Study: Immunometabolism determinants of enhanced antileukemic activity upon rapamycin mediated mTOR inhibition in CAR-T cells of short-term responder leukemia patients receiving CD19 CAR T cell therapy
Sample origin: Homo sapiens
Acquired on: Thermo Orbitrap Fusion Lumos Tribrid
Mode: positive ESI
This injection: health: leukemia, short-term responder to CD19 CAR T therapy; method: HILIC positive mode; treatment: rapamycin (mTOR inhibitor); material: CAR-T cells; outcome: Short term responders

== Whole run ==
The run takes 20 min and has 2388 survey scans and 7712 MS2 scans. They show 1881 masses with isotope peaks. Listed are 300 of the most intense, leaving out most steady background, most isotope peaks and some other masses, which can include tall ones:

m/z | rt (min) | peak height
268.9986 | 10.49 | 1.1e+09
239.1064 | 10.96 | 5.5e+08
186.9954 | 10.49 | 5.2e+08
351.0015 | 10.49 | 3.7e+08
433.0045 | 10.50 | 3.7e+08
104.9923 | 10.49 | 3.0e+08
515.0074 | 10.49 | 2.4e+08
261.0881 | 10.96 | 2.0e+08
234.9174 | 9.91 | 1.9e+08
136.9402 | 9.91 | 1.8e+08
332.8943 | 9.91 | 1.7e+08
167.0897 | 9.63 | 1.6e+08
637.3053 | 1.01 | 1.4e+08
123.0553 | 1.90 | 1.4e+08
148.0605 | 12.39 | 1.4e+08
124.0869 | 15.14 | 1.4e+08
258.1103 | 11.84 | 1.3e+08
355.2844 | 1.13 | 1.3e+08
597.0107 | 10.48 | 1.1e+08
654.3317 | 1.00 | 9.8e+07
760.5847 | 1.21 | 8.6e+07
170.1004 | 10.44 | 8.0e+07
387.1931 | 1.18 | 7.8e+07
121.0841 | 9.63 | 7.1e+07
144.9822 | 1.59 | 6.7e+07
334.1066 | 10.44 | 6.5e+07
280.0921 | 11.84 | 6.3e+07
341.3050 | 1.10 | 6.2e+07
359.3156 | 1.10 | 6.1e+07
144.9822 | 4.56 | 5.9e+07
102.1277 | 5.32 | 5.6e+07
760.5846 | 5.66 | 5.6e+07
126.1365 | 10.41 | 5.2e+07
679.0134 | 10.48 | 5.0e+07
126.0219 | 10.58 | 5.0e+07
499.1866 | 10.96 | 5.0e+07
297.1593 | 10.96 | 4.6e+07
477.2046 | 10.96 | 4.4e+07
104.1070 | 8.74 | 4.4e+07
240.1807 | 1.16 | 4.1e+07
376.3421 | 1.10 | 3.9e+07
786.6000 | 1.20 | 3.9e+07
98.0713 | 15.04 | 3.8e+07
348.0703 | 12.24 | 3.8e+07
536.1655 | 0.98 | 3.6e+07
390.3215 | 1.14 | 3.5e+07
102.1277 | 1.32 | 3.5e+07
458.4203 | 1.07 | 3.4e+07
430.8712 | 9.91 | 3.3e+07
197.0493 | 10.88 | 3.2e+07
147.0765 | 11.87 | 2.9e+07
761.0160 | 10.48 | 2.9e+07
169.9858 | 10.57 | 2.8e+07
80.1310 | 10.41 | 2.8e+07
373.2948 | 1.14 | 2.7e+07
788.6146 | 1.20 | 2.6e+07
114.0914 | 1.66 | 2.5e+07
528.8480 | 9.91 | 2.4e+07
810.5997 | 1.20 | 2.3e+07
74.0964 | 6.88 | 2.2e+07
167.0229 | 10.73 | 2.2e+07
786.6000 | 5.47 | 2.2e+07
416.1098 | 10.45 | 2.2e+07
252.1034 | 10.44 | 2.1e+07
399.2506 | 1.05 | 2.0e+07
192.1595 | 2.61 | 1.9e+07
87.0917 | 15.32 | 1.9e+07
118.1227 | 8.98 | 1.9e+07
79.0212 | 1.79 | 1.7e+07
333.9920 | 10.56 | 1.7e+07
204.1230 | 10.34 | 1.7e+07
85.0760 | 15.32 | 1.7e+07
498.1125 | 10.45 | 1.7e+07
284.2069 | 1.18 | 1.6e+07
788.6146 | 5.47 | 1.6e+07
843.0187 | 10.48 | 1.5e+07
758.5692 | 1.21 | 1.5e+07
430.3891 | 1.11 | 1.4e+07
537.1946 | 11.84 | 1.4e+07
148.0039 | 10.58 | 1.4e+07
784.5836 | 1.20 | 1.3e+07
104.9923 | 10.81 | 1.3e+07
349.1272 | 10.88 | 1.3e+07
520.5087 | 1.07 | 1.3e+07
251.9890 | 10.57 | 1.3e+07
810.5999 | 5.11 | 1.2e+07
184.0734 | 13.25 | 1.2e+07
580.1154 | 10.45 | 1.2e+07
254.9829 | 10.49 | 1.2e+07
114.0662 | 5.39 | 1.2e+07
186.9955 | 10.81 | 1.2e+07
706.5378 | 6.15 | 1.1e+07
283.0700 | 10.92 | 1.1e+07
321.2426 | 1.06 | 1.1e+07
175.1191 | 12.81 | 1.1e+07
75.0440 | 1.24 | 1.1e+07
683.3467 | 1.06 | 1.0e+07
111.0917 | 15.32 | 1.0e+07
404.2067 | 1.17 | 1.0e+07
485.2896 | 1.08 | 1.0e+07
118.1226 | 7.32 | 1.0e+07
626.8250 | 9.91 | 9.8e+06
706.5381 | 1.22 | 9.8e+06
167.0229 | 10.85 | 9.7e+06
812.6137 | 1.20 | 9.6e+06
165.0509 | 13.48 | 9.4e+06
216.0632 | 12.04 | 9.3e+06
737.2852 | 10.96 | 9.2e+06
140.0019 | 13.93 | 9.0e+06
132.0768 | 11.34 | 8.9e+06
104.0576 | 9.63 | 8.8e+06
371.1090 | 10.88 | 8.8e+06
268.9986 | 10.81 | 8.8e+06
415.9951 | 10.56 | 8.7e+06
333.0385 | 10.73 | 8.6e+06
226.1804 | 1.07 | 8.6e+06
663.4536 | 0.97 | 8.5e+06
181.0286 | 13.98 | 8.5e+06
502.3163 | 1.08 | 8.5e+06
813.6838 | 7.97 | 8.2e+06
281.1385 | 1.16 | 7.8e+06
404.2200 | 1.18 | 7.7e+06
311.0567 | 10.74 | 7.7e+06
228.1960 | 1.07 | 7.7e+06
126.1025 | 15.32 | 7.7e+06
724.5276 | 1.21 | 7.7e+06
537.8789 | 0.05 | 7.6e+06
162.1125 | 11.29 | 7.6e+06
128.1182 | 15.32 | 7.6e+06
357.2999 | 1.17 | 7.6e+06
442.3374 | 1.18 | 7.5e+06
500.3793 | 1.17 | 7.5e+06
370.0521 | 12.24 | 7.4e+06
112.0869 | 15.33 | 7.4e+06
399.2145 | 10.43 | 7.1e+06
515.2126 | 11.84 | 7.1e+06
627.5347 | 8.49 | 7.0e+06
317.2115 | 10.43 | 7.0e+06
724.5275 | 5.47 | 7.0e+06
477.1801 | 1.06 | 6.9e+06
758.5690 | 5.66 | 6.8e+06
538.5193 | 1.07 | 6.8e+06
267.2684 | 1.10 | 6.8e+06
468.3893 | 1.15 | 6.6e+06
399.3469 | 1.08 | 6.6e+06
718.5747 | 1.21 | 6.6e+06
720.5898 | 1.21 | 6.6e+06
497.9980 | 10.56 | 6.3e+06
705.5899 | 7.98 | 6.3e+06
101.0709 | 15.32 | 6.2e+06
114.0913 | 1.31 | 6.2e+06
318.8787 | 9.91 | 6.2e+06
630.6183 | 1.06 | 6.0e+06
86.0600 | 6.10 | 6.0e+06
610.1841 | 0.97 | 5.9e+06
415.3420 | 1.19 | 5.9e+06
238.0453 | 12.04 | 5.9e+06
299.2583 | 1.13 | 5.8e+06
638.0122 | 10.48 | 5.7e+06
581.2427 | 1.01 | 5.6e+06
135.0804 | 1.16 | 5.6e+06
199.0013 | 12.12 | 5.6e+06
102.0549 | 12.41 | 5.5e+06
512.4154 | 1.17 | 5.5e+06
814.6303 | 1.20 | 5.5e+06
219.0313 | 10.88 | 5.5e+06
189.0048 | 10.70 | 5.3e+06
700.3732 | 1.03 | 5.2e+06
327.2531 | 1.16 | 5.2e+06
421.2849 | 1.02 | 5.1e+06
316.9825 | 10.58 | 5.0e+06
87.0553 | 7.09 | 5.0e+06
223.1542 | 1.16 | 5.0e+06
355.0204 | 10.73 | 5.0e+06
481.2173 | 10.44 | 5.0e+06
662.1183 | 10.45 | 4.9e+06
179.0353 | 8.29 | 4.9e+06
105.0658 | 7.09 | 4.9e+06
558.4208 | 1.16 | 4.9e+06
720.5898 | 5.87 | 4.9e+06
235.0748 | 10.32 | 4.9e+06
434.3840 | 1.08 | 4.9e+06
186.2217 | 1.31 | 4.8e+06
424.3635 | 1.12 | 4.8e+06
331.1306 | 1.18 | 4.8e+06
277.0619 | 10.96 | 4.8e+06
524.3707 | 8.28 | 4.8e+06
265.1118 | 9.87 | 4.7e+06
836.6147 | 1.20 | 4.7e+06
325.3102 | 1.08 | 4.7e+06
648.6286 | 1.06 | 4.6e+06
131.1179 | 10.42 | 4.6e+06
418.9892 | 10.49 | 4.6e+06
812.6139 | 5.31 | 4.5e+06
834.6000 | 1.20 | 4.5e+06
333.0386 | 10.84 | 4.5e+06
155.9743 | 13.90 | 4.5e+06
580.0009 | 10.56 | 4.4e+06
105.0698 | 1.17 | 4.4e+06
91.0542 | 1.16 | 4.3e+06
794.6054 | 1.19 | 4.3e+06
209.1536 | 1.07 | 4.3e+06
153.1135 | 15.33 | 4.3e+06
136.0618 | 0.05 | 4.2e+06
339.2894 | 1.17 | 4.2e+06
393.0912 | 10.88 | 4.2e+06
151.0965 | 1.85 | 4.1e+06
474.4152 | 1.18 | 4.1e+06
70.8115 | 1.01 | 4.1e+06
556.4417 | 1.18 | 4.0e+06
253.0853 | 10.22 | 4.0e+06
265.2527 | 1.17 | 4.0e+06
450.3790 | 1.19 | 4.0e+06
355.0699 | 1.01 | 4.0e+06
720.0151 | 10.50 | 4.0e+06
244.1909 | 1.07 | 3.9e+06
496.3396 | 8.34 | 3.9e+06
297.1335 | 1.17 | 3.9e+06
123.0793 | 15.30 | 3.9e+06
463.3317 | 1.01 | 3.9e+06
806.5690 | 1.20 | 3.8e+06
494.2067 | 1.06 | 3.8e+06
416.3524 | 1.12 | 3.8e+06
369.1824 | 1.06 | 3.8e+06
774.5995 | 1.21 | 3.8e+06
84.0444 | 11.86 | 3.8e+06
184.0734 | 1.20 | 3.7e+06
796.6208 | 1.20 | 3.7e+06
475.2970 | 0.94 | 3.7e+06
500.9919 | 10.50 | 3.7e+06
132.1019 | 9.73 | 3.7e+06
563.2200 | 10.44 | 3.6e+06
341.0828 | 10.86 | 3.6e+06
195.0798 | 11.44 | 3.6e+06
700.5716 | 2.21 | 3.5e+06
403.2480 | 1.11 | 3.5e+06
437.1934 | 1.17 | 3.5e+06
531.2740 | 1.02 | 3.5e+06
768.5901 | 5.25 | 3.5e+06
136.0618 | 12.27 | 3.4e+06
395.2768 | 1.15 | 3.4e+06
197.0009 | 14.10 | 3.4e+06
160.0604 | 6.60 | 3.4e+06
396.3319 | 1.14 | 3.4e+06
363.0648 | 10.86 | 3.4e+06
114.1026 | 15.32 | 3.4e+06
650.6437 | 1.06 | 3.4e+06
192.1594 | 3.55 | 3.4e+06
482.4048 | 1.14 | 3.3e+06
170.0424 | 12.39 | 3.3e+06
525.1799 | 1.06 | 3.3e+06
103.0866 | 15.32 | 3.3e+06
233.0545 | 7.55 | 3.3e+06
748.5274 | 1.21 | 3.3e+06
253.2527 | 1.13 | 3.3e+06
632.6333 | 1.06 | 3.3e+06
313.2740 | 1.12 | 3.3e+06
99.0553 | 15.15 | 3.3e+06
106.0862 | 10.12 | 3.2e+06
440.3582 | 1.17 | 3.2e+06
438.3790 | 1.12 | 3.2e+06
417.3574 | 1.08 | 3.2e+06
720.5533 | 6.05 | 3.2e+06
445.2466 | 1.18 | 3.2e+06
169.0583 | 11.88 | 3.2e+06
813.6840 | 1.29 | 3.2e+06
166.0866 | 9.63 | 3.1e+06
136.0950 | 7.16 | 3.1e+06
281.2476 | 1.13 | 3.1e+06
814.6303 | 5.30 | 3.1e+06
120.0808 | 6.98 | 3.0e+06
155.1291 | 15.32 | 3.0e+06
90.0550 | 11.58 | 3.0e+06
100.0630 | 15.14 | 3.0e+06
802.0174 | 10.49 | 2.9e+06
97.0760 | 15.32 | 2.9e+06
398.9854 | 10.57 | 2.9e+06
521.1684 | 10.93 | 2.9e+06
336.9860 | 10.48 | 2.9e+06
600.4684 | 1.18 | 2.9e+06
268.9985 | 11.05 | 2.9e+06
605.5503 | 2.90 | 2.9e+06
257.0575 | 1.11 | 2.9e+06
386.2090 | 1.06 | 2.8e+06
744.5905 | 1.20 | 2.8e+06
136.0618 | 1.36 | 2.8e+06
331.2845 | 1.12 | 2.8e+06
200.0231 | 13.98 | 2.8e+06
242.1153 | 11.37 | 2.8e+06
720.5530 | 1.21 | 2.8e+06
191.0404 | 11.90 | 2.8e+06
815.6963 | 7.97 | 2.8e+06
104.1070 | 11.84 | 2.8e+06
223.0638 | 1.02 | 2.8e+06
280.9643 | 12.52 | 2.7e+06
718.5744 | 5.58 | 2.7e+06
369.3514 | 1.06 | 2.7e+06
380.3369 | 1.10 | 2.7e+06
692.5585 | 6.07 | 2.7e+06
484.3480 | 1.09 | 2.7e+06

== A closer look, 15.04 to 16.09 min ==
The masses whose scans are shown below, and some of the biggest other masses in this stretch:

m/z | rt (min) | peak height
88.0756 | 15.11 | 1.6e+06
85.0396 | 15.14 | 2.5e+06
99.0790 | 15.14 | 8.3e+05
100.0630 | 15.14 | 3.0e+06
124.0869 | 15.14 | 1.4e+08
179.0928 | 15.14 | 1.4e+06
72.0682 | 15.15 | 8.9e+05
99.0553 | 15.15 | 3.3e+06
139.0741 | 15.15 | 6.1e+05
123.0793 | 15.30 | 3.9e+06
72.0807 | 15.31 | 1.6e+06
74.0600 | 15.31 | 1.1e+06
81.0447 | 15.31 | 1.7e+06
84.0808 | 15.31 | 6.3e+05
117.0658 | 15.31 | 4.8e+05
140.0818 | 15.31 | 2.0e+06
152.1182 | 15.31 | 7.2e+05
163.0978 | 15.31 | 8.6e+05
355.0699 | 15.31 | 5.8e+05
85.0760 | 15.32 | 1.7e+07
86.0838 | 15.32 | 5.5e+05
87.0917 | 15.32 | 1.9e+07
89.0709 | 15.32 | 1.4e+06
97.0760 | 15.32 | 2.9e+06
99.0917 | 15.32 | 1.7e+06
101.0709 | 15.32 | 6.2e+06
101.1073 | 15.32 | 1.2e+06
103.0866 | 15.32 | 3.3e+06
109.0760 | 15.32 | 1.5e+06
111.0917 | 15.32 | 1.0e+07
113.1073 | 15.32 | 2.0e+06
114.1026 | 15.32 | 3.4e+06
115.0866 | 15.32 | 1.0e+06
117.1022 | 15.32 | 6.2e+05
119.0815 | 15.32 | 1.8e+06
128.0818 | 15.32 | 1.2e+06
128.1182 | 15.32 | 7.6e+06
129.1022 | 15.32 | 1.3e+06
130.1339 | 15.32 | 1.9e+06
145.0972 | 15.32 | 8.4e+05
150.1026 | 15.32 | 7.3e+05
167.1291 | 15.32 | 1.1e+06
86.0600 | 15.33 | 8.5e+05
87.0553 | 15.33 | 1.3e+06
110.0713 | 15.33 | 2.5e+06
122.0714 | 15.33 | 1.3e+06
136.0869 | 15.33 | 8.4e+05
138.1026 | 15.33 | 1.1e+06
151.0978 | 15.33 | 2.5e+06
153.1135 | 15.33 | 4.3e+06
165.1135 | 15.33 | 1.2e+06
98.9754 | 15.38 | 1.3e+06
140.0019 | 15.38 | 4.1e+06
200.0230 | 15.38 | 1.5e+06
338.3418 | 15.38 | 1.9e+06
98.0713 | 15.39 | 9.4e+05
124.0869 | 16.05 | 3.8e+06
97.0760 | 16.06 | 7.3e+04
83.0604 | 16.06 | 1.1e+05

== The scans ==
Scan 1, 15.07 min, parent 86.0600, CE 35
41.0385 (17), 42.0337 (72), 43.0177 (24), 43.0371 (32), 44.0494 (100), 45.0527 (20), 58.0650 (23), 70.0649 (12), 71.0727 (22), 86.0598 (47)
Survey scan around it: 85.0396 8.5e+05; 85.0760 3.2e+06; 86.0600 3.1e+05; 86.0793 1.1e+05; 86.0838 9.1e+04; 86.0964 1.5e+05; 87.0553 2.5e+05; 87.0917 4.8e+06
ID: Likely formula C4H7NO ([M+H]+, ion C4H8NO+). The spectrum may be mixed.
Peak assignments:
- 41.0385 C3H5+ loss of CH3NO
- 42.0337 C2H4N+ loss of C2H4O
- 43.0177 C2H3O+ loss of C2H5N
- 44.0494 C2H6N+ loss of C2H2O
- 58.0650 C3H8N+ loss of CO
- 86.0598 C4H8NO+ (precursor)

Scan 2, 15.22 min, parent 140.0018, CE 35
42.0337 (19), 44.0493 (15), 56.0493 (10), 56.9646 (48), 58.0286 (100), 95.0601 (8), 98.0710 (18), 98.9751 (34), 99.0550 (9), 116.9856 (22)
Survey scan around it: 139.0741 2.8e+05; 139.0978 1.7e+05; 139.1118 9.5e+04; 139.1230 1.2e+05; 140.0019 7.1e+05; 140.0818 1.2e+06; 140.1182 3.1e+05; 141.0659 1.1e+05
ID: Likely inorganic or metal-containing ion. A better scan would help confirm this. The spectrum may be mixed.

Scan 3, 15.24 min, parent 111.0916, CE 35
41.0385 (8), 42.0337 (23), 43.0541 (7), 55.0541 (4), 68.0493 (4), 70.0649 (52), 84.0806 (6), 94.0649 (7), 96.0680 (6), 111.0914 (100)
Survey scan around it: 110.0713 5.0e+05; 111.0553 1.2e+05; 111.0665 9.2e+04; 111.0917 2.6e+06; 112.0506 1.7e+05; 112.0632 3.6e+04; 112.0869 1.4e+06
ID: Composition C6H11N2+; not identified further.
Peak assignments:
- 41.0385 C3H5+ loss of C3H6N2
- 42.0337 C2H4N+ loss of C4H7N
- 43.0541 C3H7+ loss of C3H4N2
- 55.0541 C4H7+ loss of C2H4N2
- 68.0493 C4H6N+ loss of C2H5N
- 70.0649 C4H8N+ loss of C2H3N
- 84.0806 C5H10N+ loss of HCN
- 94.0649 C6H8N+ loss of NH3
- 111.0914 C6H11N2+ (precursor)

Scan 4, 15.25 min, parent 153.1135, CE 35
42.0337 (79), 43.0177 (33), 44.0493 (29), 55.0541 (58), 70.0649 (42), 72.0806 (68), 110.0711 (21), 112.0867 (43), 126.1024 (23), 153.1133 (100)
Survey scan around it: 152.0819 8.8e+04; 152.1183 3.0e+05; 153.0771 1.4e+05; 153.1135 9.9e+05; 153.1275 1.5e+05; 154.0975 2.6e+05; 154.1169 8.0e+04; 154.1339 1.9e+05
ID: Composition C7H13N4+; not identified further.
Peak assignments:
- 42.0337 C2H4N+
- 44.0493 C2H6N+
- 55.0541 C4H7+ loss of C3H6N4
- 70.0649 C4H8N+ loss of C3H5N3
- 72.0806 C4H10N+ loss of C3H3N3
- 110.0711 C5H8N3+ loss of C2H5N
- 112.0867 C5H10N3+ loss of C2H3N
- 126.1024 C6H12N3+ loss of HCN
- 153.1133 C7H13N4+ (precursor)

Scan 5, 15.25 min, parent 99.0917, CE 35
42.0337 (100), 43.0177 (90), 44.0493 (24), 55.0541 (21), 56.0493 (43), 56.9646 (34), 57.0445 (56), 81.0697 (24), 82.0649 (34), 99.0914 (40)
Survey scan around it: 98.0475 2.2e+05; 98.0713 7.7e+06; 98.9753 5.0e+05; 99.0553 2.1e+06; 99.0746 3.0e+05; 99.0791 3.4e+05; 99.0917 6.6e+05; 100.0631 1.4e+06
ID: Composition C5H11N2+; not identified further.
Peak assignments:
- 42.0337 C2H4N+ loss of C3H7N
- 44.0493 C2H6N+ loss of C3H5N
- 55.0541 C4H7+ loss of CH4N2
- 56.0493 C3H6N+ loss of C2H5N
- 57.0445 C2H5N2+ loss of C3H6
- 82.0649 C5H8N+ loss of NH3
- 99.0914 C5H11N2+ (precursor)

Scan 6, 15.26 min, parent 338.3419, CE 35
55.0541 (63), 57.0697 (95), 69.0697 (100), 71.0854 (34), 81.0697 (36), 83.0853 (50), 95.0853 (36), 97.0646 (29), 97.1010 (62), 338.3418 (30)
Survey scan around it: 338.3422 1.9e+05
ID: [M+H]+ of FA 22:1 amide, C22H43NO.
Peak assignments:
- 55.0541 C4H7+
- 57.0697 C4H9+
- 69.0697 C5H9+
- 71.0854 C5H11+
- 81.0697 C6H9+
- 83.0853 C6H11+
- 95.0853 C7H11+
- 97.0646 C6H9O+
- 97.1010 C7H13+
- 338.3418 C22H44NO+ (precursor)

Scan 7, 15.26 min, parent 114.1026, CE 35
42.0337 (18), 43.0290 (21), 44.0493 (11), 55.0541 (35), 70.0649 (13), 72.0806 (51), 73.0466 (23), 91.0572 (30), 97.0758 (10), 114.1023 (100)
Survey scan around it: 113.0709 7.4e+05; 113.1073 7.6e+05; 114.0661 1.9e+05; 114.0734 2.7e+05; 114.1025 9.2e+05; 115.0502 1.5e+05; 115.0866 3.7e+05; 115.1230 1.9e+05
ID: Composition C5H12N3+; not identified further.
Peak assignments:
- 42.0337 C2H4N+ loss of C3H8N2
- 44.0493 C2H6N+ loss of C3H6N2
- 55.0541 C4H7+ loss of CH5N3
- 70.0649 C4H8N+ loss of CH4N2
- 72.0806 C4H10N+ loss of CH2N2
- 97.0758 C5H9N2+ loss of NH3
- 114.1023 C5H12N3+ (precursor)
Candidates for C5H11N3 [M+H]+, with the chance of each:
- 0.45 4,5-dimethyl-4,5-dihydro-1H-imidazol-2-amine, CC1N=C(N)NC1C
- 0.55 other

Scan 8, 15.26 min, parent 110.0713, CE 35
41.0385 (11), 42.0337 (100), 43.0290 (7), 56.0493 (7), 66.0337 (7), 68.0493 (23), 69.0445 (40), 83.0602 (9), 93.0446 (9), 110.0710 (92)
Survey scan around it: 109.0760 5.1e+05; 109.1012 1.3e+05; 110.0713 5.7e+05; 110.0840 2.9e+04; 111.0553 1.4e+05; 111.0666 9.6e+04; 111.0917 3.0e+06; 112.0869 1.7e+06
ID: Elutes with scan 4, which has this ion among its fragments, so it may be a piece formed before the scan. Going by this scan only: Composition C5H8N3+; not identified further.
Peak assignments:
- 41.0385 C3H5+ loss of C2H3N3
- 42.0337 C2H4N+ loss of C3H4N2
- 56.0493 C3H6N+ loss of C2H2N2
- 66.0337 C4H4N+ loss of CH4N2
- 68.0493 C4H6N+ loss of CH2N2
- 69.0445 C3H5N2+ loss of C2H3N
- 83.0602 C4H7N2+ loss of HCN
- 93.0446 C5H5N2+ loss of NH3
- 110.0710 C5H8N3+ (precursor)

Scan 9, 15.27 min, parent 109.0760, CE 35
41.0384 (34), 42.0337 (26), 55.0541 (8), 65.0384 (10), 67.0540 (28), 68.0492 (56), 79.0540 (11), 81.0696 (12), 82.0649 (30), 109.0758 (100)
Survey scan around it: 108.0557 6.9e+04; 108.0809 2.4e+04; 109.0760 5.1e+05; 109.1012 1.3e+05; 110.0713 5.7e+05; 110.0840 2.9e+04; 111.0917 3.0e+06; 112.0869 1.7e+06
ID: Composition C6H9N2+; not identified further.
Peak assignments:
- 41.0384 C3H5+ loss of C3H4N2
- 42.0337 C2H4N+ loss of C4H5N
- 55.0541 C4H7+ loss of C2H2N2
- 65.0384 C5H5+ loss of CH4N2
- 67.0540 C5H7+ loss of CH2N2
- 68.0492 C4H6N+ loss of C2H3N
- 82.0649 C5H8N+ loss of HCN
- 109.0758 C6H9N2+ (precursor)

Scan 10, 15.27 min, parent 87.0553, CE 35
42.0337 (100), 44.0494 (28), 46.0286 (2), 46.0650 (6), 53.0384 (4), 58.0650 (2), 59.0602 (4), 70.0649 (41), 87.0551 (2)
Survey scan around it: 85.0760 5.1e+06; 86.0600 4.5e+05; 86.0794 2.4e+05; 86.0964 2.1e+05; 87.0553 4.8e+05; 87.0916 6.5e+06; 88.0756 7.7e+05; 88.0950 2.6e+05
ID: Likely formula C3H6N2O ([M+H]+, ion C3H7N2O+).
Peak assignments:
- 42.0337 C2H4N+ loss of CH3NO
- 44.0494 C2H6N+ loss of HNCO
- 87.0551 C3H7N2O+ (precursor)

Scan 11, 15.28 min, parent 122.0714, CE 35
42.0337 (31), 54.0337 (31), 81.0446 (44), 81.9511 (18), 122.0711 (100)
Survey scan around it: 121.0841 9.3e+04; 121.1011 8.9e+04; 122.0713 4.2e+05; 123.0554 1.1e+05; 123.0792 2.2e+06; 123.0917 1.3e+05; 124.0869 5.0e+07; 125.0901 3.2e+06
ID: Composition C6H8N3+; not identified further.
Peak assignments:
- 42.0337 C2H4N+ loss of C4H4N2
- 54.0337 C3H4N+ loss of C3H4N2
- 81.0446 C4H5N2+ loss of C2H3N
- 122.0711 C6H8N3+ (precursor)

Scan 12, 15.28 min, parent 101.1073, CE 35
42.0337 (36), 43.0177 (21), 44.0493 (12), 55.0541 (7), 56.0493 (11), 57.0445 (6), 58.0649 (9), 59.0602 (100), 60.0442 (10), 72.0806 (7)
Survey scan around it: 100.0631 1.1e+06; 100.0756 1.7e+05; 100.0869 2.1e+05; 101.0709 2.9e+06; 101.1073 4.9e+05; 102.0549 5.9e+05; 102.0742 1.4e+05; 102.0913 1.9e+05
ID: Likely formula C5H12N2 ([M+H]+, ion C5H13N2+).
Peak assignments:
- 42.0337 C2H4N+ loss of C3H9N
- 44.0493 C2H6N+ loss of C3H7N
- 55.0541 C4H7+ loss of CH6N2
- 56.0493 C3H6N+ loss of C2H7N
- 57.0445 C2H5N2+ loss of C3H8
- 58.0649 C3H8N+ loss of C2H5N
- 59.0602 C2H7N2+ loss of C3H6
- 72.0806 C4H10N+ loss of CH3N

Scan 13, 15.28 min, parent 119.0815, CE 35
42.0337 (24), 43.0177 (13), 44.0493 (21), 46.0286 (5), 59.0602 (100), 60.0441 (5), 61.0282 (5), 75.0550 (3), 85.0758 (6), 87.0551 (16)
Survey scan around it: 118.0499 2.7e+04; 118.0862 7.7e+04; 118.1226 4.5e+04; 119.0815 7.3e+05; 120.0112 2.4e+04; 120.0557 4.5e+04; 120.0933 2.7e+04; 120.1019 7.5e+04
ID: Composition C4H11N2O2+; not identified further.
Peak assignments:
- 42.0337 C2H4N+ loss of C2H7NO2
- 43.0177 C2H3O+ loss of C2H8N2O
- 44.0493 C2H6N+ loss of C2H5NO2
- 46.0286 CH4NO+ loss of C3H7NO
- 59.0602 C2H7N2+ loss of C2H4O2
- 60.0441 C2H6NO+ loss of C2H5NO
- 61.0282 C2H5O2+ loss of C2H6N2
- 87.0551 C3H7N2O+ loss of CH4O

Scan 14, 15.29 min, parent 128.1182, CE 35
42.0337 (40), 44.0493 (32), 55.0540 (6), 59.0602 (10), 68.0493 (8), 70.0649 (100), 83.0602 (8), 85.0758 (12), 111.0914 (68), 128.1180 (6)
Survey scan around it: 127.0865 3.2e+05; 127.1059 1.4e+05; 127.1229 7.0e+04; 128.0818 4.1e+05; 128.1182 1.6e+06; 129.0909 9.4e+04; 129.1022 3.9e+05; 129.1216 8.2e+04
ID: Likely formula C6H13N3 ([M+H]+, ion C6H14N3+).
Peak assignments:
- 42.0337 C2H4N+ loss of C4H10N2
- 44.0493 C2H6N+ loss of C4H8N2
- 55.0540 C4H7+ loss of C2H7N3
- 59.0602 C2H7N2+ loss of C4H7N
- 68.0493 C4H6N+ loss of C2H8N2
- 70.0649 C4H8N+ loss of C2H6N2
- 83.0602 C4H7N2+ loss of C2H7N
- 85.0758 C4H9N2+ loss of C2H5N
- 111.0914 C6H11N2+ loss of NH3
- 128.1180 C6H14N3+ (precursor)

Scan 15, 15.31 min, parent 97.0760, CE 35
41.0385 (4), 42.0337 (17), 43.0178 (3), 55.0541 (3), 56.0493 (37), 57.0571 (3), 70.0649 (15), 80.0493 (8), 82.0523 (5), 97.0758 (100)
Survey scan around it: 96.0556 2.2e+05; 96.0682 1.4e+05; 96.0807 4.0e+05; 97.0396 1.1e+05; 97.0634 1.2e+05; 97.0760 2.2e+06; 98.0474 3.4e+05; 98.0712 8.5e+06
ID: Composition C5H9N2+; not identified further.
Peak assignments:
- 41.0385 C3H5+ loss of C2H4N2
- 42.0337 C2H4N+ loss of C3H5N
- 55.0541 C4H7+ loss of CH2N2
- 56.0493 C3H6N+ loss of C2H3N
- 70.0649 C4H8N+ loss of HCN
- 80.0493 C5H6N+ loss of NH3
- 97.0758 C5H9N2+ (precursor)

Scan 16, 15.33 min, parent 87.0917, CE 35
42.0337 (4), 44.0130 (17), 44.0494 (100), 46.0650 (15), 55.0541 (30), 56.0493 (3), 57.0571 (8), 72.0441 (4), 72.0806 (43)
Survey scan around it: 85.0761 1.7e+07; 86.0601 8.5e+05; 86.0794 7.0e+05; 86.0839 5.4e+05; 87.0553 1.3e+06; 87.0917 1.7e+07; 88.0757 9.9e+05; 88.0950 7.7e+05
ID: Composition C4H11N2+; not identified further.
Peak assignments:
- 44.0494 C2H6N+ loss of C2H5N
- 46.0650 C2H8N+ loss of C2H3N

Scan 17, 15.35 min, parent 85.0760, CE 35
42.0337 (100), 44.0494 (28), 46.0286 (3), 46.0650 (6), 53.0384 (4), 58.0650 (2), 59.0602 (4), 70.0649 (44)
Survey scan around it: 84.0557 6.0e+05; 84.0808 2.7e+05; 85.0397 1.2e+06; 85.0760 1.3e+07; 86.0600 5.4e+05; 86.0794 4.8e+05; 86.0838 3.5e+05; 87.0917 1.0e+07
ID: Composition C4H9N2+; not identified further.
Peak assignments:
- 42.0337 C2H4N+ loss of C2H5N
- 44.0494 C2H6N+ loss of C2H3N
- 46.0650 C2H8N+ loss of C2HN
- 59.0602 C2H7N2+ loss of C2H2

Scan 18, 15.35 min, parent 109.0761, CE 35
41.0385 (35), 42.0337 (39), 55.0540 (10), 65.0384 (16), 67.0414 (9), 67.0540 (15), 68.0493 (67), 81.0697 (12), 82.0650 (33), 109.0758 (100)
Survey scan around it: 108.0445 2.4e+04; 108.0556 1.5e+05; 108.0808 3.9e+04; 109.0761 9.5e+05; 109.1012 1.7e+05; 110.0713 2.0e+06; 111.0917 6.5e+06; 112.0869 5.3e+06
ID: Composition C6H9N2+; not identified further.
Peak assignments:
- 41.0385 C3H5+ loss of C3H4N2
- 42.0337 C2H4N+ loss of C4H5N
- 55.0540 C4H7+ loss of C2H2N2
- 65.0384 C5H5+ loss of CH4N2
- 67.0540 C5H7+ loss of CH2N2
- 68.0493 C4H6N+ loss of C2H3N
- 82.0650 C5H8N+ loss of HCN
- 109.0758 C6H9N2+ (precursor)

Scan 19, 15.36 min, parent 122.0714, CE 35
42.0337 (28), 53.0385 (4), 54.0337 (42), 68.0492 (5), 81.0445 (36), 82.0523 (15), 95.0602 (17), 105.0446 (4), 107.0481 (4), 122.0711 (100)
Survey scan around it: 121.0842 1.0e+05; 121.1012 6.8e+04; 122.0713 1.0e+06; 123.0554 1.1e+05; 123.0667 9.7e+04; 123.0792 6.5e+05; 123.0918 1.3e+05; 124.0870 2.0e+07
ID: Composition C6H8N3+; not identified further.
Peak assignments:
- 42.0337 C2H4N+ loss of C4H4N2
- 53.0385 C4H5+ loss of C2H3N3
- 54.0337 C3H4N+ loss of C3H4N2
- 68.0492 C4H6N+ loss of C2H2N2
- 81.0445 C4H5N2+ loss of C2H3N
- 95.0602 C5H7N2+ loss of HCN
- 105.0446 C6H5N2+ loss of NH3
- 122.0711 C6H8N3+ (precursor)

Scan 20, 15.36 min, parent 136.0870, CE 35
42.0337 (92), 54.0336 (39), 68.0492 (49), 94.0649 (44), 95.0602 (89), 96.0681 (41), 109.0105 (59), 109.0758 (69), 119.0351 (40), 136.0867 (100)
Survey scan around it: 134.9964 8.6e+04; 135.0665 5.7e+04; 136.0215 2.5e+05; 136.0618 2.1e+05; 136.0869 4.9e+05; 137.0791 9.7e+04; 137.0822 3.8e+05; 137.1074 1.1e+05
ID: Composition C7H10N3+; not identified further.
Peak assignments:
- 42.0337 C2H4N+ loss of C5H6N2
- 54.0336 C3H4N+ loss of C4H6N2
- 68.0492 C4H6N+ loss of C3H4N2
- 94.0649 C6H8N+ loss of CH2N2
- 95.0602 C5H7N2+ loss of C2H3N
- 109.0758 C6H9N2+ loss of HCN
- 136.0867 C7H10N3+ (precursor)

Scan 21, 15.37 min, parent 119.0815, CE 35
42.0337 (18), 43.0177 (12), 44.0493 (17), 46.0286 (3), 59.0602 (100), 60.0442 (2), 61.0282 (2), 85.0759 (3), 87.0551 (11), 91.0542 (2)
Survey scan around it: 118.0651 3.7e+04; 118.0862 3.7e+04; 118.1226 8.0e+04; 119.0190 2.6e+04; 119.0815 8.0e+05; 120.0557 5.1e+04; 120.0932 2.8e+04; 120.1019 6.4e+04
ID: Composition C4H11N2O2+; not identified further.
Peak assignments:
- 42.0337 C2H4N+ loss of C2H7NO2
- 43.0177 C2H3O+ loss of C2H8N2O
- 44.0493 C2H6N+ loss of C2H5NO2
- 59.0602 C2H7N2+ loss of C2H4O2
- 87.0551 C3H7N2O+ loss of CH4O

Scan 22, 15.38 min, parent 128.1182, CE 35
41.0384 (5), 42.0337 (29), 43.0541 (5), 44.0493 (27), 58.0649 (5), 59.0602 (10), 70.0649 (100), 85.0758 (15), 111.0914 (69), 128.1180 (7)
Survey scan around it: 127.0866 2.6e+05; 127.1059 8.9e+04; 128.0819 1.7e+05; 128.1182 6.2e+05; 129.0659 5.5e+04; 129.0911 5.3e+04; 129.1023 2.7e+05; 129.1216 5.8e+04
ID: Likely formula C6H13N3 ([M+H]+, ion C6H14N3+).
Peak assignments:
- 41.0384 C3H5+ loss of C3H9N3
- 42.0337 C2H4N+ loss of C4H10N2
- 43.0541 C3H7+ loss of C3H7N3
- 44.0493 C2H6N+ loss of C4H8N2
- 58.0649 C3H8N+ loss of C3H6N2
- 59.0602 C2H7N2+ loss of C4H7N
- 70.0649 C4H8N+ loss of C2H6N2
- 85.0758 C4H9N2+ loss of C2H5N
- 111.0914 C6H11N2+ loss of NH3
- 128.1180 C6H14N3+ (precursor)

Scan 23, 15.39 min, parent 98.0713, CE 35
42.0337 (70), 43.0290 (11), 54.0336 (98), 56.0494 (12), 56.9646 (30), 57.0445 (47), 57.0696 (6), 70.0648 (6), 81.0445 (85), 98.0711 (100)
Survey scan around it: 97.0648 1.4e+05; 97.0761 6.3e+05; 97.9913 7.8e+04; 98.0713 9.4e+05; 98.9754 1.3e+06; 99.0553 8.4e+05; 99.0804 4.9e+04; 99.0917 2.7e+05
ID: Composition C4H8N3+; not identified further.
Peak assignments:
- 42.0337 C2H4N+ loss of C2H4N2
- 54.0336 C3H4N+ loss of CH4N2
- 56.0494 C3H6N+ loss of CH2N2
- 57.0445 C2H5N2+ loss of C2H3N
- 81.0445 C4H5N2+ loss of NH3
- 98.0711 C4H8N3+ (precursor)

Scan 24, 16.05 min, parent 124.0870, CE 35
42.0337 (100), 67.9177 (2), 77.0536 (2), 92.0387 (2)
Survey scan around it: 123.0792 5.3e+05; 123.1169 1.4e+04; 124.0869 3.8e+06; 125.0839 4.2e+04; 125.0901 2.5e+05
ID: Composition C6H10N3+; not identified further.
Peak assignments:
- 42.0337 C2H4N+ loss of C4H6N2

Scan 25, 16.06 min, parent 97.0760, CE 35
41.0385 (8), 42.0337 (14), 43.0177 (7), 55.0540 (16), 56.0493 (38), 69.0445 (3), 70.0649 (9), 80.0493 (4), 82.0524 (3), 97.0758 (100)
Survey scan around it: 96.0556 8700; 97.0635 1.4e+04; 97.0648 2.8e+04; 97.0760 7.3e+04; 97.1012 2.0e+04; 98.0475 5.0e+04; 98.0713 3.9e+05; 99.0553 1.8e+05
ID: Composition C5H9N2+; not identified further.
Peak assignments:
- 41.0385 C3H5+ loss of C2H4N2
- 42.0337 C2H4N+ loss of C3H5N
- 55.0540 C4H7+ loss of CH2N2
- 56.0493 C3H6N+ loss of C2H3N
- 69.0445 C3H5N2+ loss of C2H4
- 70.0649 C4H8N+ loss of HCN
- 80.0493 C5H6N+ loss of NH3
- 97.0758 C5H9N2+ (precursor)

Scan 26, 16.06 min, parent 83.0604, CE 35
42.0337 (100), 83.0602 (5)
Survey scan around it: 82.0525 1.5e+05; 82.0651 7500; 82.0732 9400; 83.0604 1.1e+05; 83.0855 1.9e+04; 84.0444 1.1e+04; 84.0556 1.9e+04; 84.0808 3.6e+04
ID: Composition C4H7N2+; not identified further.
Peak assignments:
- 42.0337 C2H4N+ loss of C2H3N
- 83.0602 C4H7N2+ (precursor)

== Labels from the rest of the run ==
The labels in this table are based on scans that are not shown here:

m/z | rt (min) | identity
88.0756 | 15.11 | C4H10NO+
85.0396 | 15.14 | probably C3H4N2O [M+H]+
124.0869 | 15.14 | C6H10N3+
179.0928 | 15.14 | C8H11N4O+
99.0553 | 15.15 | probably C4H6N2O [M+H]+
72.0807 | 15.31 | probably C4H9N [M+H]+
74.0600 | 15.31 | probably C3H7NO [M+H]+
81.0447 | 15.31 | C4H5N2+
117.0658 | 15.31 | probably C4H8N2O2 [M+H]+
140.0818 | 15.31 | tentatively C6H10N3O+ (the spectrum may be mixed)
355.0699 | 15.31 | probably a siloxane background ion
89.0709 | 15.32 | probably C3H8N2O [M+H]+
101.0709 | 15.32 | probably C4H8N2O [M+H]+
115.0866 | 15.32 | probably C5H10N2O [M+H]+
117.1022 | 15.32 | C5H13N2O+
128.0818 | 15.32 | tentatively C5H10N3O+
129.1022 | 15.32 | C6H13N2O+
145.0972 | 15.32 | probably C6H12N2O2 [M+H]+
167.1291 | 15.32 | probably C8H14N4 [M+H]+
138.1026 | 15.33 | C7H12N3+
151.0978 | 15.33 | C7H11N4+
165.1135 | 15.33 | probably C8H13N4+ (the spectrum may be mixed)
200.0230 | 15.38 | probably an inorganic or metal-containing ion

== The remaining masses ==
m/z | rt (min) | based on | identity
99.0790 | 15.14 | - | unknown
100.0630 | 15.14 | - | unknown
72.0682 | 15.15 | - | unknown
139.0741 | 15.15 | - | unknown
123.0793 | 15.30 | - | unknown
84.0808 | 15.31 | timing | probably [M+H-NH3]+ of the molecule that gives 101.1073 (C5H12N2)
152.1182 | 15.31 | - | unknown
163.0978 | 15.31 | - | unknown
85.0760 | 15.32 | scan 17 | C4H9N2+
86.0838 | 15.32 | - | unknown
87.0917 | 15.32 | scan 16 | C4H11N2+
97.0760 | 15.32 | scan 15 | C5H9N2+
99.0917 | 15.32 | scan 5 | C5H11N2+
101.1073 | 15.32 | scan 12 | probably C5H12N2 [M+H]+
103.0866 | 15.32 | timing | probably [M+NH4]+ of the molecule that gives 86.0600 (C4H7NO)
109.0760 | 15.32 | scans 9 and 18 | C6H9N2+
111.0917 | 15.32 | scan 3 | C6H11N2+
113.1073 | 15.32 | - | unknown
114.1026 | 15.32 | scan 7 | C5H12N3+
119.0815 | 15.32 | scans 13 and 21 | C4H11N2O2+
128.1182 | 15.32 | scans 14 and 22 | probably C6H13N3 [M+H]+
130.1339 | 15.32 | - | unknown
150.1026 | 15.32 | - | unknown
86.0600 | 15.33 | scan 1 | probably C4H7NO [M+H]+ (the spectrum may be mixed)
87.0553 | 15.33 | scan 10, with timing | C3H7N2O+, probably an in-source fragment of the molecule that gives 119.0815 (C4H11N2O2+)
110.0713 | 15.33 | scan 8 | C5H8N3+
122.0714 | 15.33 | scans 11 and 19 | C6H8N3+
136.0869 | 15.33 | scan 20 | C7H10N3+
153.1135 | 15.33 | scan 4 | C7H13N4+
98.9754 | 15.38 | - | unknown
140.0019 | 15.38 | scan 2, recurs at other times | probably an inorganic or metal-containing ion (perhaps background, or a peak's tail)
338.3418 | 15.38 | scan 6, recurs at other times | FA 22:1 amide, C22H43NO [M+H]+, usually a lab contaminant (perhaps background, or a peak's tail)
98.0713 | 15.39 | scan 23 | C4H8N3+
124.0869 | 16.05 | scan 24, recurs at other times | C6H10N3+ (perhaps background, or a peak's tail)
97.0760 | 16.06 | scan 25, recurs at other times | C5H9N2+ (perhaps background, or a peak's tail)
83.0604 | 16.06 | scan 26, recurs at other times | C4H7N2+ (perhaps background, or a peak's tail)

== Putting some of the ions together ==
- At 15.32 min, 2 masses probably come from one molecule, C5H12N2: 101.1073 [M+H]+ and 84.0808 [M+H-NH3]+.
- At 15.33 min, 2 masses probably come from one molecule, C4H7NO: 86.0600 [M+H]+ and 103.0866 [M+NH4]+.